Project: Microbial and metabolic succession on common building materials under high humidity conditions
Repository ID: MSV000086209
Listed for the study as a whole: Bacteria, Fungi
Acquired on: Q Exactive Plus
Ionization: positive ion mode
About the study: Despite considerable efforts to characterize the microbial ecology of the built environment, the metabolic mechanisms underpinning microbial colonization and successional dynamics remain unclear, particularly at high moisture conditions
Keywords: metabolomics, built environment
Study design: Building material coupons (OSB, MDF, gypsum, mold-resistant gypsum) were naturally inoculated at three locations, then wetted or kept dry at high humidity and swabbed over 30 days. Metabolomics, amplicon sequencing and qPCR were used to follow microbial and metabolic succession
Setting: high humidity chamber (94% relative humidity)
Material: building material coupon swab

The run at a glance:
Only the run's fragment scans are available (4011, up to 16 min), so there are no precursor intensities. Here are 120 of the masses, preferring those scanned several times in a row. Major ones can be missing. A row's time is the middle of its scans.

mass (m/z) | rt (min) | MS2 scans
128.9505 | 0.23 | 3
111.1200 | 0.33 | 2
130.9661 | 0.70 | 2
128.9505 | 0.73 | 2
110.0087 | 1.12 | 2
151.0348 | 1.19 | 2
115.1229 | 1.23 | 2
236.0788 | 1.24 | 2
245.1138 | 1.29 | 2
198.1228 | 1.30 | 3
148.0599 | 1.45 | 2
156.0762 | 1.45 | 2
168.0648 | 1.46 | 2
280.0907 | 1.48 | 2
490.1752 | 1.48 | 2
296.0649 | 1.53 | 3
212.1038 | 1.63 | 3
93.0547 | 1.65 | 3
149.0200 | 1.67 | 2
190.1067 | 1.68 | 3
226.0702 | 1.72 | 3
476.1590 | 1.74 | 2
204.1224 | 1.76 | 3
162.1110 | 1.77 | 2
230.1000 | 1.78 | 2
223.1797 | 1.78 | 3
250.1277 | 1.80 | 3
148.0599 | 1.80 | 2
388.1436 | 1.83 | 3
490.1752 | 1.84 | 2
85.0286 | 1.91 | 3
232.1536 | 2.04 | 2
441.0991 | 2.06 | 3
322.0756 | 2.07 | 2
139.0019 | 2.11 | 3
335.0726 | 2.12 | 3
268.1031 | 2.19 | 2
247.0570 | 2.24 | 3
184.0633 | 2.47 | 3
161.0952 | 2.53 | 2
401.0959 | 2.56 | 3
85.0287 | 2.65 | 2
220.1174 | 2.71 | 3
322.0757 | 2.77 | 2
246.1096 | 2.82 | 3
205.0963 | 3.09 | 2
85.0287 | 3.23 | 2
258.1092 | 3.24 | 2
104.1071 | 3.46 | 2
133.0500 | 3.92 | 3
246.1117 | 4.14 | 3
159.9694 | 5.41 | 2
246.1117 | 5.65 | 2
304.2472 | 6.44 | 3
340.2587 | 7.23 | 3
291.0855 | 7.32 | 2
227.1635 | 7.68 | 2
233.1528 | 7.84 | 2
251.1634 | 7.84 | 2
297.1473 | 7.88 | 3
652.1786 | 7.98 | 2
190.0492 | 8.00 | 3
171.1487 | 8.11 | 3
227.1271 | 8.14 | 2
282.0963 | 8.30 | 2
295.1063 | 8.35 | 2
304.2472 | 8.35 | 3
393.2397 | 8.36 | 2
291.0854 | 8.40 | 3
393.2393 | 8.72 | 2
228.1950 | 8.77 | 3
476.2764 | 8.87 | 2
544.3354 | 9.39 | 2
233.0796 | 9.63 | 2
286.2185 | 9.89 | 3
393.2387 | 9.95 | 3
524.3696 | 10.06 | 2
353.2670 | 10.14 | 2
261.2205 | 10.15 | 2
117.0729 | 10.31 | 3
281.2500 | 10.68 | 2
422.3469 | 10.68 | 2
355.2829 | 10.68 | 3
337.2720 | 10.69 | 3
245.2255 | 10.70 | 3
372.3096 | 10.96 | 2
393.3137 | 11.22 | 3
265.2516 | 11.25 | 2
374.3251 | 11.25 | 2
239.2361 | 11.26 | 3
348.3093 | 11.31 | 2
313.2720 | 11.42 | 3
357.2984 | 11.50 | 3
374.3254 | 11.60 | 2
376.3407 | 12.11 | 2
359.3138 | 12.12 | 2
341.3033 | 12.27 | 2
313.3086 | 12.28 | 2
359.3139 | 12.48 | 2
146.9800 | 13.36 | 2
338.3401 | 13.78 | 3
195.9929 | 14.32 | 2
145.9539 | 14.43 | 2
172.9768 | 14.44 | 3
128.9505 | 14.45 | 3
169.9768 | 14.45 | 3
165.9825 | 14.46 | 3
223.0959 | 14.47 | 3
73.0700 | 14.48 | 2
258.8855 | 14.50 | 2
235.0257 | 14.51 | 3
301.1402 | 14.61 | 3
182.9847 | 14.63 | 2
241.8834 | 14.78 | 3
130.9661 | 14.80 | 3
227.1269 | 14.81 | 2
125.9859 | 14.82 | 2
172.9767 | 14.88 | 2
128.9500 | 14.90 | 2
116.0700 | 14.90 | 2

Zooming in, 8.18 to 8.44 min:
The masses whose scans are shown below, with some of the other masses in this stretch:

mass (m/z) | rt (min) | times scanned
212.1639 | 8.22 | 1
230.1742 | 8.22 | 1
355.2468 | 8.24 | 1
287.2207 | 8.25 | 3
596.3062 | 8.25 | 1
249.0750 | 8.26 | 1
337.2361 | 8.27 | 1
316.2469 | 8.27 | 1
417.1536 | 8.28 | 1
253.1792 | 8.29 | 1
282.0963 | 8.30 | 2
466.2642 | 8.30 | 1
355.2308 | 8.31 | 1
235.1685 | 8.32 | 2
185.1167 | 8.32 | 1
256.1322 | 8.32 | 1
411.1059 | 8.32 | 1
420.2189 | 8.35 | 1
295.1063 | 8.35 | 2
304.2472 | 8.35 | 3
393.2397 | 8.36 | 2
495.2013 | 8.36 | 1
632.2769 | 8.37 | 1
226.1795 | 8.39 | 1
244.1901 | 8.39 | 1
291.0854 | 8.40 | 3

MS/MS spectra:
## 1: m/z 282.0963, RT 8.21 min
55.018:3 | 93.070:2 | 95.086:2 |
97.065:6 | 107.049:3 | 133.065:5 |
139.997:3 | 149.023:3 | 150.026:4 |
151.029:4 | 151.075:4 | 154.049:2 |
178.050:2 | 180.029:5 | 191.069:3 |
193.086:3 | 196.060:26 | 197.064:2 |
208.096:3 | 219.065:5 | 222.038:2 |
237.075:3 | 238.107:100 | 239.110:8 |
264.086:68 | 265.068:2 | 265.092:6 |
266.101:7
Likely formula C13H15NO6 ([M+H]+, ion C13H16NO6+).
Peaks:
m/z 264.086 C13H14NO5+ (H2O lost)
m/z 238.107 C12H16NO4+ (CO2 lost)
m/z 219.065 C12H11O4+ (CH5NO2 lost)
m/z 196.060 C9H10NO4+ (C4H6O2 lost)
m/z 180.029 C8H6NO4+
m/z 151.075 C9H11O2+
m/z 133.065 C9H9O+
m/z 97.065 C6H9O+

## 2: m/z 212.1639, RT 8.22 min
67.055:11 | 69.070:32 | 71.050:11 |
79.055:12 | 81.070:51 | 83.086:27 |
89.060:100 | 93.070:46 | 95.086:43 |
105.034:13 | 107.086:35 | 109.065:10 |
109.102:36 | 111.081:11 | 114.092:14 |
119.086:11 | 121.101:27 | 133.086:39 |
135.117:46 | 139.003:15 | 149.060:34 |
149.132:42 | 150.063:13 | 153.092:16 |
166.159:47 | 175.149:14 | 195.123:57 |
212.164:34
Ion formula C12H22NO2+; adduct and structure open.
Peaks:
m/z 212.164 precursor
m/z 166.159 C11H20N+ (CH2O2 lost)
m/z 153.092 C9H13O2+ (C3H9N lost)
m/z 149.132 C11H17+ (CH5NO2 lost)
m/z 135.117 C10H15+ (C2H7NO2 lost)
m/z 121.101 C9H13+ (C3H9NO2 lost)
m/z 119.086 C9H11+
m/z 114.092 C6H12NO+ (C6H10O lost)
m/z 111.081 C7H11O+
m/z 109.102 C8H13+
m/z 109.065 C7H9O+
m/z 107.086 C8H11+
m/z 105.034 C7H5O+
m/z 95.086 C7H11+
m/z 93.070 C7H9+
m/z 83.086 C6H11+
m/z 81.070 C6H9+
m/z 79.055 C6H7+
m/z 71.050 C4H7O+
m/z 69.070 C5H9+
m/z 67.055 C5H7+

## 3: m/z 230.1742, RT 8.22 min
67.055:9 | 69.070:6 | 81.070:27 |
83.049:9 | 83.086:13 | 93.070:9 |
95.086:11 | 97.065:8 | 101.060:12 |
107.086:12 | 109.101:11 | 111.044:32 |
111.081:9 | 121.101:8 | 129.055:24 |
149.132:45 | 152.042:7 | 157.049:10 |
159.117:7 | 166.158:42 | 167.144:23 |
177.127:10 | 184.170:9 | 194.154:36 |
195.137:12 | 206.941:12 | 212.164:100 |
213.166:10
Likely formula C12H23NO3 ([M+H]+, ion C12H24NO3+).
Possible structures for C12H23NO3 [M+H]+ (probability):
12-amino-12-oxododecanoic acid, NC(=O)CCCCCCCCCCC(=O)O (in silico) 21%
something else 79%
Peaks:
m/z 212.164 C12H22NO2+ (H2O lost)
m/z 195.137 C12H19O2+ (H2O + NH3 lost)
m/z 194.154 C12H20NO+ (2 H2O lost)
m/z 184.170 C11H22NO+ (CH2O2 lost)
m/z 177.127 C12H17O+ (2 H2O + NH3 lost)
m/z 167.144 C11H19O+ (CH5NO2 lost)
m/z 166.158 C11H20N+ (CH2O2 + H2O lost)
m/z 159.117 C12H15+
m/z 149.132 C11H17+
m/z 129.055 C6H9O3+
m/z 121.101 C9H13+
m/z 111.081 C7H11O+
m/z 111.044 C6H7O2+
m/z 109.101 C8H13+
m/z 107.086 C8H11+
m/z 101.060 C5H9O2+
m/z 97.065 C6H9O+
m/z 95.086 C7H11+
m/z 93.070 C7H9+
m/z 83.086 C6H11+
m/z 83.049 C5H7O+
m/z 81.070 C6H9+
m/z 69.070 C5H9+
m/z 67.055 C5H7+

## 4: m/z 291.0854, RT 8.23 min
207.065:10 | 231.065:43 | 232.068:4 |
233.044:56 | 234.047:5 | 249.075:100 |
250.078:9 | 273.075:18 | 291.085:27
Level 2: Fonsecin | C15H14O6 | [M+H]+ | COc1cc(O)cc2cc3c(c(O)c12)C(=O)CC(C)(O)O3.
Peaks:
m/z 291.085 precursor
m/z 273.075 C15H13O5+ (H2O lost)
m/z 249.075 C13H13O5+ (C2H2O lost)
m/z 233.044 C12H9O5+ (C3H6O lost)
m/z 231.065 C13H11O4+ (C2H4O2 lost)
m/z 207.065 C11H11O4+ (C4H4O2 lost)

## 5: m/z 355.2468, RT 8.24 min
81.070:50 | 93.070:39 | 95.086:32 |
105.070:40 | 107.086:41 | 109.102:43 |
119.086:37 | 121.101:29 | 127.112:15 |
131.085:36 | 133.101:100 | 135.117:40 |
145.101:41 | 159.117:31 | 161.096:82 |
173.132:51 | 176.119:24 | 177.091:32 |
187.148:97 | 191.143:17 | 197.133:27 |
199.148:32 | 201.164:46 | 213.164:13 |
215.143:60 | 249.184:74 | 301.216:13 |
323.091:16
Ion formula C20H35O5+; adduct and structure open.
Peaks:
m/z 301.216 C20H29O2+ (3 H2O lost)
m/z 249.184 C16H25O2+
m/z 191.143 C13H19O+
m/z 187.148 C14H19+
m/z 177.091 C11H13O2+
m/z 176.119 C12H16O+•
m/z 173.132 C13H17+
m/z 161.096 C11H13O+
m/z 159.117 C12H15+
m/z 145.101 C11H13+
m/z 135.117 C10H15+
m/z 133.101 C10H13+
m/z 131.085 C10H11+
m/z 127.112 C8H15O+
m/z 121.101 C9H13+
m/z 119.086 C9H11+
m/z 109.102 C8H13+
m/z 107.086 C8H11+
m/z 105.070 C8H9+
m/z 95.086 C7H11+
m/z 93.070 C7H9+
m/z 81.070 C6H9+

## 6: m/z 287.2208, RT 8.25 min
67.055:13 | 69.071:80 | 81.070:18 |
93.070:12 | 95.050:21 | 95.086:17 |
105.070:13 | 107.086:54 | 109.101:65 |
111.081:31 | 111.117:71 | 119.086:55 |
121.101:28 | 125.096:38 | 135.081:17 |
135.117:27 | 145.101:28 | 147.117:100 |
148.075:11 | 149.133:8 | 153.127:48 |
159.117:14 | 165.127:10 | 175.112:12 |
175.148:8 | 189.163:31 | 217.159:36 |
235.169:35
Likely formula C16H30O4 ([M+H]+, ion C16H31O4+).
Peaks:
m/z 235.169 C15H23O2+
m/z 217.159 C15H21O+
m/z 189.163 C14H21+
m/z 175.148 C13H19+
m/z 153.127 C10H17O+
m/z 149.133 C11H17+
m/z 147.117 C11H15+
m/z 145.101 C11H13+
m/z 135.117 C10H15+
m/z 135.081 C9H11O+
m/z 125.096 C8H13O+
m/z 121.101 C9H13+
m/z 119.086 C9H11+
m/z 111.117 C8H15+
m/z 111.081 C7H11O+
m/z 109.101 C8H13+
m/z 107.086 C8H11+
m/z 105.070 C8H9+
m/z 95.086 C7H11+
m/z 95.050 C6H7O+
m/z 93.070 C7H9+
m/z 81.070 C6H9+
m/z 69.071 C5H9+
m/z 67.055 C5H7+

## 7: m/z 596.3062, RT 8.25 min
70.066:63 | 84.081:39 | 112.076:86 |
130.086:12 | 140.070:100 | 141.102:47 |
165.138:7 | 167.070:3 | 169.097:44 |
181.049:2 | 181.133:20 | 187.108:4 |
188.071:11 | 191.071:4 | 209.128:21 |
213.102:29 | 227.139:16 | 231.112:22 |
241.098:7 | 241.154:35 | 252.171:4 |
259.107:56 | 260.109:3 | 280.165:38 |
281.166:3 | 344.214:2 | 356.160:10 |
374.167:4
[M+H]+ of C31H41N5O7; probably CC1NC(=O)C(NC(=O)c2ccccc2)C(C)OC(=O)C2CCCCN2C(=O)C2CCCCN2C(=O)C2CCCN2C1=O or a near isomer.
Peaks:
m/z 374.167 C14H24N5O7+
m/z 356.160 C19H22N3O4+
m/z 280.165 C14H22N3O3+
m/z 259.107 C14H15N2O3+
m/z 241.154 C12H21N2O3+
m/z 241.098 C14H13N2O2+
m/z 231.112 C13H15N2O2+
m/z 227.139 C11H19N2O3+
m/z 213.102 C13H13N2O+
m/z 209.128 C11H17N2O2+
m/z 188.071 C11H10NO2+
m/z 181.133 C10H17N2O+
m/z 169.097 C8H13N2O2+
m/z 165.138 C10H17N2+
m/z 141.102 C7H13N2O+
m/z 140.070 C7H10NO2+
m/z 130.086 C6H12NO2+
m/z 112.076 C6H10NO+
m/z 84.081 C5H10N+
m/z 70.066 C4H8N+

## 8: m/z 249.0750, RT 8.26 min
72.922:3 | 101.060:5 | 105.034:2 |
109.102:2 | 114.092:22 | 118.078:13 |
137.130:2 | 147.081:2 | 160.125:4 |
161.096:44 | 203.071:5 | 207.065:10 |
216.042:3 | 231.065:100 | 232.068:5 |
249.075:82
Ion formula C13H13O5+; adduct and structure open.
Peaks:
m/z 249.075 precursor
m/z 231.065 C13H11O4+ (H2O lost)
m/z 207.065 C11H11O4+ (C2H2O lost)
m/z 203.071 C12H11O3+ (CH2O2 lost)
m/z 161.096 C11H13O+ (C2O4 lost)
m/z 118.078 C9H10+•
m/z 101.060 C5H9O2+

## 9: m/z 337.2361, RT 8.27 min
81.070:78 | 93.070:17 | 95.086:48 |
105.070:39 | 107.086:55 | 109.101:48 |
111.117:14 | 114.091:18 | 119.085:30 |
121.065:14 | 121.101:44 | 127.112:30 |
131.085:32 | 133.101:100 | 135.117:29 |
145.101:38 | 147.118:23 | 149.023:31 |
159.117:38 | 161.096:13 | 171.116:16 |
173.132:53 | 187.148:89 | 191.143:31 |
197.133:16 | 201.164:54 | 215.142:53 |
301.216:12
Likely formula C20H32O4 ([M+H]+, ion C20H33O4+).
Peaks:
m/z 301.216 C20H29O2+ (2 H2O lost)
m/z 201.164 C15H21+
m/z 191.143 C13H19O+
m/z 187.148 C14H19+
m/z 173.132 C13H17+
m/z 171.116 C13H15+
m/z 161.096 C11H13O+
m/z 159.117 C12H15+
m/z 149.023 C8H5O3+
m/z 147.118 C11H15+
m/z 145.101 C11H13+
m/z 135.117 C10H15+
m/z 133.101 C10H13+
m/z 131.085 C10H11+
m/z 127.112 C8H15O+
m/z 121.101 C9H13+
m/z 121.065 C8H9O+
m/z 119.085 C9H11+
m/z 111.117 C8H15+
m/z 109.101 C8H13+
m/z 107.086 C8H11+
m/z 105.070 C8H9+
m/z 95.086 C7H11+
m/z 93.070 C7H9+
m/z 81.070 C6H9+

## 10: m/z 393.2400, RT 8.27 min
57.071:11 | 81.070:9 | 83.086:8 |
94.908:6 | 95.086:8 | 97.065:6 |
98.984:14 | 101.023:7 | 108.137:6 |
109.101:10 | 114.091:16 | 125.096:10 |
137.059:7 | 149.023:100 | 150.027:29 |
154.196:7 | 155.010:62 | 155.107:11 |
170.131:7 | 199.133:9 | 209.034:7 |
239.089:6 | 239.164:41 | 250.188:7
Tentatively CPA(16:0/0:0), CCCCCCCCCCCCCCCC(=O)OCC1COP(=O)(O)O1 or a related isomer (C19H37O6P, [M+H]+). Class: Glycerophospholipids.
Possible structures for C19H37O6P [M+H]+ (probability):
CPA(16:0/0:0), CCCCCCCCCCCCCCCC(=O)OCC1COP(=O)(O)O1 31%
something else 69%
Peaks:
m/z 239.164 C14H23O3+
m/z 199.133 C11H19O3+
m/z 155.107 C9H15O2+
m/z 155.010 C3H8O5P+
m/z 149.023 C8H5O3+
m/z 137.059 C8H9O2+
m/z 125.096 C8H13O+
m/z 109.101 C8H13+
m/z 101.023 C4H5O3+
m/z 98.984 H4O4P+
m/z 97.065 C6H9O+
m/z 95.086 C7H11+
m/z 83.086 C6H11+
m/z 81.070 C6H9+
m/z 57.071 C4H9+

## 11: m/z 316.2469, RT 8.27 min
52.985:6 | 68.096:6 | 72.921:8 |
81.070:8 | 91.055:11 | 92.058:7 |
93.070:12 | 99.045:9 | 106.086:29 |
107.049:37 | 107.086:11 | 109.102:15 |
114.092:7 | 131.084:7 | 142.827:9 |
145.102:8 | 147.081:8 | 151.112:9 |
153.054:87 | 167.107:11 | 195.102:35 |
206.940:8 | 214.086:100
Ion formula probably C17H34NO4+. This scan alone may not settle the call.
Peaks:
m/z 167.107 C10H15O2+
m/z 153.054 C8H9O3+
m/z 151.112 C10H15O+
m/z 147.081 C10H11O+
m/z 145.102 C11H13+
m/z 114.092 C6H12NO+
m/z 109.102 C8H13+
m/z 107.086 C8H11+
m/z 107.049 C7H7O+
m/z 106.086 C4H12NO2+
m/z 99.045 C5H7O2+
m/z 93.070 C7H9+
m/z 91.055 C7H7+
m/z 81.070 C6H9+

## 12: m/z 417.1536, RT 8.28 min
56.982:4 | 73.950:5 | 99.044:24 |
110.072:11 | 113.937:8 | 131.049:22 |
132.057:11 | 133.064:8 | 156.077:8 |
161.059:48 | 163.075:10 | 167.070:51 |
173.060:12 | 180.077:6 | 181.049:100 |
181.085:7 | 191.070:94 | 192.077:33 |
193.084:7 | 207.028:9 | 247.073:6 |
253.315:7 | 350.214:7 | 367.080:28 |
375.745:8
Ion formula probably C22H25O8+.
Peaks:
m/z 207.028 C10H7O5+
m/z 191.070 C11H11O3+
m/z 181.049 C9H9O4+
m/z 173.060 C11H9O2+
m/z 167.070 C9H11O3+
m/z 163.075 C10H11O2+
m/z 161.059 C10H9O2+
m/z 133.064 C9H9O+
m/z 132.057 C9H8O+•
m/z 131.049 C9H7O+
m/z 99.044 C5H7O2+

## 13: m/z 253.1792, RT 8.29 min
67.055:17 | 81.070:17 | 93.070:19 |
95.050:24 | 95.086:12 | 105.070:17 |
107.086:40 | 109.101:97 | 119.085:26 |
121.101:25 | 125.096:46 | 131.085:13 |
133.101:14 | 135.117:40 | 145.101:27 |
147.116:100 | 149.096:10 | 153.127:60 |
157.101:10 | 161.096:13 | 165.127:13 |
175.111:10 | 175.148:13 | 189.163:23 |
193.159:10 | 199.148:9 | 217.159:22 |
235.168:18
Ion formula C15H25O3+; adduct and structure open.
Peaks:
m/z 235.168 C15H23O2+ (H2O lost)
m/z 217.159 C15H21O+ (2 H2O lost)
m/z 199.148 C15H19+ (3 H2O lost)
m/z 193.159 C13H21O+ (C2H4O2 lost)
m/z 189.163 C14H21+ (CH2O2 + H2O lost)
m/z 175.148 C13H19+ (C2H6O3 lost)
m/z 175.111 C12H15O+
m/z 165.127 C11H17O+ (C4H8O2 lost)
m/z 157.101 C12H13+
m/z 153.127 C10H17O+
m/z 149.096 C10H13O+
m/z 147.116 C11H15+
m/z 135.117 C10H15+
m/z 133.101 C10H13+
m/z 131.085 C10H11+
m/z 125.096 C8H13O+
m/z 121.101 C9H13+
m/z 119.085 C9H11+
m/z 109.101 C8H13+
m/z 107.086 C8H11+
m/z 105.070 C8H9+
m/z 95.086 C7H11+
m/z 95.050 C6H7O+
m/z 93.070 C7H9+
m/z 81.070 C6H9+
m/z 67.055 C5H7+

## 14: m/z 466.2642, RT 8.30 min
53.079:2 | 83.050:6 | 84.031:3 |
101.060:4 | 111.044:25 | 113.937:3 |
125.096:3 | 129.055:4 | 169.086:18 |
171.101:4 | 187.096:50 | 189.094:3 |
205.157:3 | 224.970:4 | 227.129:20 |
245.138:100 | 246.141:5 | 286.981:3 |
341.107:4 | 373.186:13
Likely formula C21H36O10 ([M+NH4]+, ion C21H40NO10+).
Possible structures for C21H36O10 [M+NH4]+ (probability):
CC(O)COC(=O)CCCCC(=O)OCC(C)OC(=O)CCCCC(=O)OCC(C)O (in silico) 6%
CC(COC(=O)CCCCC(=O)O)OCC(C)OCC(C)OC(=O)CCCCC(=O)O 4%
something else 90%
Peaks:
m/z 373.186 C18H29O8+
m/z 245.138 C12H21O5+
m/z 227.129 C12H19O4+
m/z 187.096 C9H15O4+
m/z 171.101 C9H15O3+
m/z 169.086 C9H13O3+
m/z 111.044 C6H7O2+
m/z 83.050 C5H7O+

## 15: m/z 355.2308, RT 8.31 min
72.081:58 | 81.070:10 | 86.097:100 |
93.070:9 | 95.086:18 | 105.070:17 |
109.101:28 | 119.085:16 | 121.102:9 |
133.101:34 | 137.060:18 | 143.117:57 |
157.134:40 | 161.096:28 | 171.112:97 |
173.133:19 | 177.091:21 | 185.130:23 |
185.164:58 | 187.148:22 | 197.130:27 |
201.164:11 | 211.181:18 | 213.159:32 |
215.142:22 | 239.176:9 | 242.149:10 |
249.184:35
Fragments with one fitting formula: 157.134 C8H17N2O+, 133.101 C10H13+, 121.102 C9H13+, 119.085 C9H11+, 109.101 C8H13+, 105.070 C8H9+, 95.086 C7H11+, 93.070 C7H9+, 86.097 C5H12N+, 81.070 C6H9+, 72.081 C4H10N+. Commonly read as 86.097 (leucine or isoleucine immonium), though other structures fit.

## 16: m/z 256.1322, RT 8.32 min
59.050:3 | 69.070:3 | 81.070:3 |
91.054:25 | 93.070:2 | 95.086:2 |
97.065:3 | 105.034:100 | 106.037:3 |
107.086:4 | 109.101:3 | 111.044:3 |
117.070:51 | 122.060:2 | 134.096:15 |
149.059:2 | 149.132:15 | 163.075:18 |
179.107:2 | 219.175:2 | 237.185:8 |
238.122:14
Formula C16H17NO2, ion [M+H]+. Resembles N-Benzoyl-L-phenylalaninol (O=C(NC(CO)Cc1ccccc1)c1ccccc1) but not peak for peak; possibly an isomer.
Peaks:
m/z 238.122 C16H16NO+ (H2O lost)
m/z 134.096 C9H12N+
m/z 122.060 C7H8NO+
m/z 117.070 C9H9+
m/z 105.034 C7H5O+
m/z 91.054 C7H7+

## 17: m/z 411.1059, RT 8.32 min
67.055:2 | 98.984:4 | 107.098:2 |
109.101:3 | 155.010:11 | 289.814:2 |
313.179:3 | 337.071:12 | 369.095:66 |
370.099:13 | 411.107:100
Ion formula probably C22H19O8+. This scan alone may not settle the call.

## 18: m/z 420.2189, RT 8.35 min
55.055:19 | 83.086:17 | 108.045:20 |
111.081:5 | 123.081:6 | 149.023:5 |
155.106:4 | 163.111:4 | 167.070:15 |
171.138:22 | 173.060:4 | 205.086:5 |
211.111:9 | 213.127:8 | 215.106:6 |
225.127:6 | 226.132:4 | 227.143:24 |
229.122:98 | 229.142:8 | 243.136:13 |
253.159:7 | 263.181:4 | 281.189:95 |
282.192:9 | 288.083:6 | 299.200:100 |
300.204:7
Ion formula probably C23H34NO4S+.
Peaks:
m/z 299.200 C20H27O2+
m/z 281.189 C20H25O+
m/z 263.181 C20H23+
m/z 253.159 C18H21O+
m/z 229.122 C15H17O2+
m/z 227.143 C16H19O+
m/z 225.127 C16H17O+
m/z 215.106 C14H15O2+
m/z 213.127 C15H17O+
m/z 211.111 C15H15O+
m/z 205.086 C12H13O3+
m/z 173.060 C11H9O2+
m/z 171.138 C10H19O2+
m/z 167.070 C9H11O3+
m/z 163.111 C11H15O+
m/z 155.106 C9H15O2+
m/z 149.023 C8H5O3+
m/z 123.081 C8H11O+
m/z 111.081 C7H11O+
m/z 108.045 C6H6NO+
m/z 83.086 C6H11+
m/z 55.055 C4H7+

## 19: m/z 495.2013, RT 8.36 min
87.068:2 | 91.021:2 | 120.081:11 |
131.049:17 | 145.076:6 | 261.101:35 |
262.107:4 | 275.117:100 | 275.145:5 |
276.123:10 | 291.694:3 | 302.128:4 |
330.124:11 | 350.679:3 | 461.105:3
Likely formula C29H26N4O4 ([M+H]+, ion C29H27N4O4+). Class: Carboxylic acids and derivatives.
Peaks:
m/z 330.124 C20H16N3O2+
m/z 302.128 C19H16N3O+
m/z 275.117 C18H15N2O+
m/z 261.101 C17H13N2O+
m/z 145.076 C9H9N2+
m/z 131.049 C9H7O+
m/z 120.081 C8H10N+

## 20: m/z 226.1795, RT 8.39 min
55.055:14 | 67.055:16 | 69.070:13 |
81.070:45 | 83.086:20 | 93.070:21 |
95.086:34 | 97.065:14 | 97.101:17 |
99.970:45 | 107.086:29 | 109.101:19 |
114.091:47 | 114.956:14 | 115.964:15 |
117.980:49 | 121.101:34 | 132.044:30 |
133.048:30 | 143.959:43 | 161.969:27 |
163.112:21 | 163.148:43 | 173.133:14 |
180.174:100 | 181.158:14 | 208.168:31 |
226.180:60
Ion formula C13H24NO2+; adduct and structure open.
Peaks:
m/z 226.180 precursor
m/z 181.158 C12H21O+ (CH3NO lost)
m/z 180.174 C12H22N+ (CH2O2 lost)
m/z 173.133 C13H17+ (2 H2O + NH3 lost)
m/z 163.148 C12H19+ (CH5NO2 lost)
m/z 163.112 C11H15O+
m/z 121.101 C9H13+
m/z 114.091 C6H12NO+
m/z 109.101 C8H13+
m/z 107.086 C8H11+
m/z 97.101 C7H13+
m/z 97.065 C6H9O+
m/z 95.086 C7H11+
m/z 93.070 C7H9+
m/z 83.086 C6H11+
m/z 81.070 C6H9+
m/z 69.070 C5H9+
m/z 67.055 C5H7+
m/z 55.055 C4H7+

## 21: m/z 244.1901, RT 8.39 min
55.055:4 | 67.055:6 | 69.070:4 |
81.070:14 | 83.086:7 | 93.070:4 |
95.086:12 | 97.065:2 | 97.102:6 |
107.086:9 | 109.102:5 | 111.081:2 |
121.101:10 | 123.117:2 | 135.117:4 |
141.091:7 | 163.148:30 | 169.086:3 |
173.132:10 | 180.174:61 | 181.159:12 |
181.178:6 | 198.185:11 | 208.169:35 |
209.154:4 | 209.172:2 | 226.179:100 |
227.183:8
Likely formula C13H25NO3 ([M+H]+, ion C13H26NO3+). Class: Fatty Acyls.
Possible structures for C13H25NO3 [M+H]+ (probability):
13-amino-13-oxotridecanoic acid, NC(=O)CCCCCCCCCCCC(=O)O (in silico) 21%
something else 79%
Peaks:
m/z 226.179 C13H24NO2+ (H2O lost)
m/z 209.154 C13H21O2+ (H2O + NH3 lost)
m/z 208.169 C13H22NO+ (2 H2O lost)
m/z 198.185 C12H24NO+ (CH2O2 lost)
m/z 181.159 C12H21O+ (CH5NO2 lost)
m/z 180.174 C12H22N+ (CH2O2 + H2O lost)
m/z 163.148 C12H19+
m/z 141.091 C8H13O2+
m/z 121.101 C9H13+
m/z 109.102 C8H13+
m/z 107.086 C8H11+
m/z 97.102 C7H13+
m/z 95.086 C7H11+
m/z 93.070 C7H9+
m/z 83.086 C6H11+
m/z 81.070 C6H9+
m/z 67.055 C5H7+
m/z 55.055 C4H7+

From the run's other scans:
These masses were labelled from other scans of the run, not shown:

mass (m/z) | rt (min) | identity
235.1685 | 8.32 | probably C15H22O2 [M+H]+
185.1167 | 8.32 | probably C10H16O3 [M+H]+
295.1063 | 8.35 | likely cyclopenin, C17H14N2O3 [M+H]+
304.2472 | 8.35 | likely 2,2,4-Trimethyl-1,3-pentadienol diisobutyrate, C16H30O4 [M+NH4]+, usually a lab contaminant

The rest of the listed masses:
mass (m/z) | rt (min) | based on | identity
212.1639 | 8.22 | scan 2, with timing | probably [M+H-H2O]+ of the molecule that gives 230.1742 (C12H23NO3)
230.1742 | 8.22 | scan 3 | probably C12H23NO3 [M+H]+
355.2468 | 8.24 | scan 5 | C20H35O5+
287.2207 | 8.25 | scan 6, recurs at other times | probably C16H30O4 [M+H]+ (perhaps background, or a peak's tail)
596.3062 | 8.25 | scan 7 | likely CC1NC(=O)C(NC(=O)c2ccccc2)C(C)OC(=O)C2CCCCN2C(=O)C2CCCCN2C(=O)C2CCCN2C1=O or an isomer, C31H41N5O7 [M+H]+
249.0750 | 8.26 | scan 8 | C13H13O5+
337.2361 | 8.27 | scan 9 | probably C20H32O4 [M+H]+
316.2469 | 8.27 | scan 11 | tentatively C17H34NO4+
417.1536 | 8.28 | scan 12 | tentatively C22H25O8+
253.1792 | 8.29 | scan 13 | C15H25O3+
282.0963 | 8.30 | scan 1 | probably C13H15NO6 [M+H]+
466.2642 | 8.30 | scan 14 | probably C21H36O10 [M+NH4]+
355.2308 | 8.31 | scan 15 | unlabelled
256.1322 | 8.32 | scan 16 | tentatively N-Benzoyl-L-phenylalaninol or an isomer, C16H17NO2 [M+H]+
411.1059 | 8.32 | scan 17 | tentatively C22H19O8+
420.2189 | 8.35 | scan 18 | tentatively C23H34NO4S+
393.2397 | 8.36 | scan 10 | tentatively CPA(16:0/0:0) or an isomer, C19H37O6P [M+H]+
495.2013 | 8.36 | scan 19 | probably C29H26N4O4 [M+H]+
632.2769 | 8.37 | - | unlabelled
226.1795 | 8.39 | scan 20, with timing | probably [M+H-H2O]+ of the molecule that gives 244.1901 (C13H25NO3)
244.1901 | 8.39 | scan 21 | probably C13H25NO3 [M+H]+
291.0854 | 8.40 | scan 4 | putatively Fonsecin, C15H14O6 [M+H]+

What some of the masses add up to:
- At 8.22 min, 2 masses probably come from one molecule, C12H23NO3: 230.1742 [M+H]+ and 212.1639 [M+H-H2O]+.
- At 8.39 min, 2 masses probably come from one molecule, C13H25NO3: 244.1901 [M+H]+ and 226.1795 [M+H-H2O]+.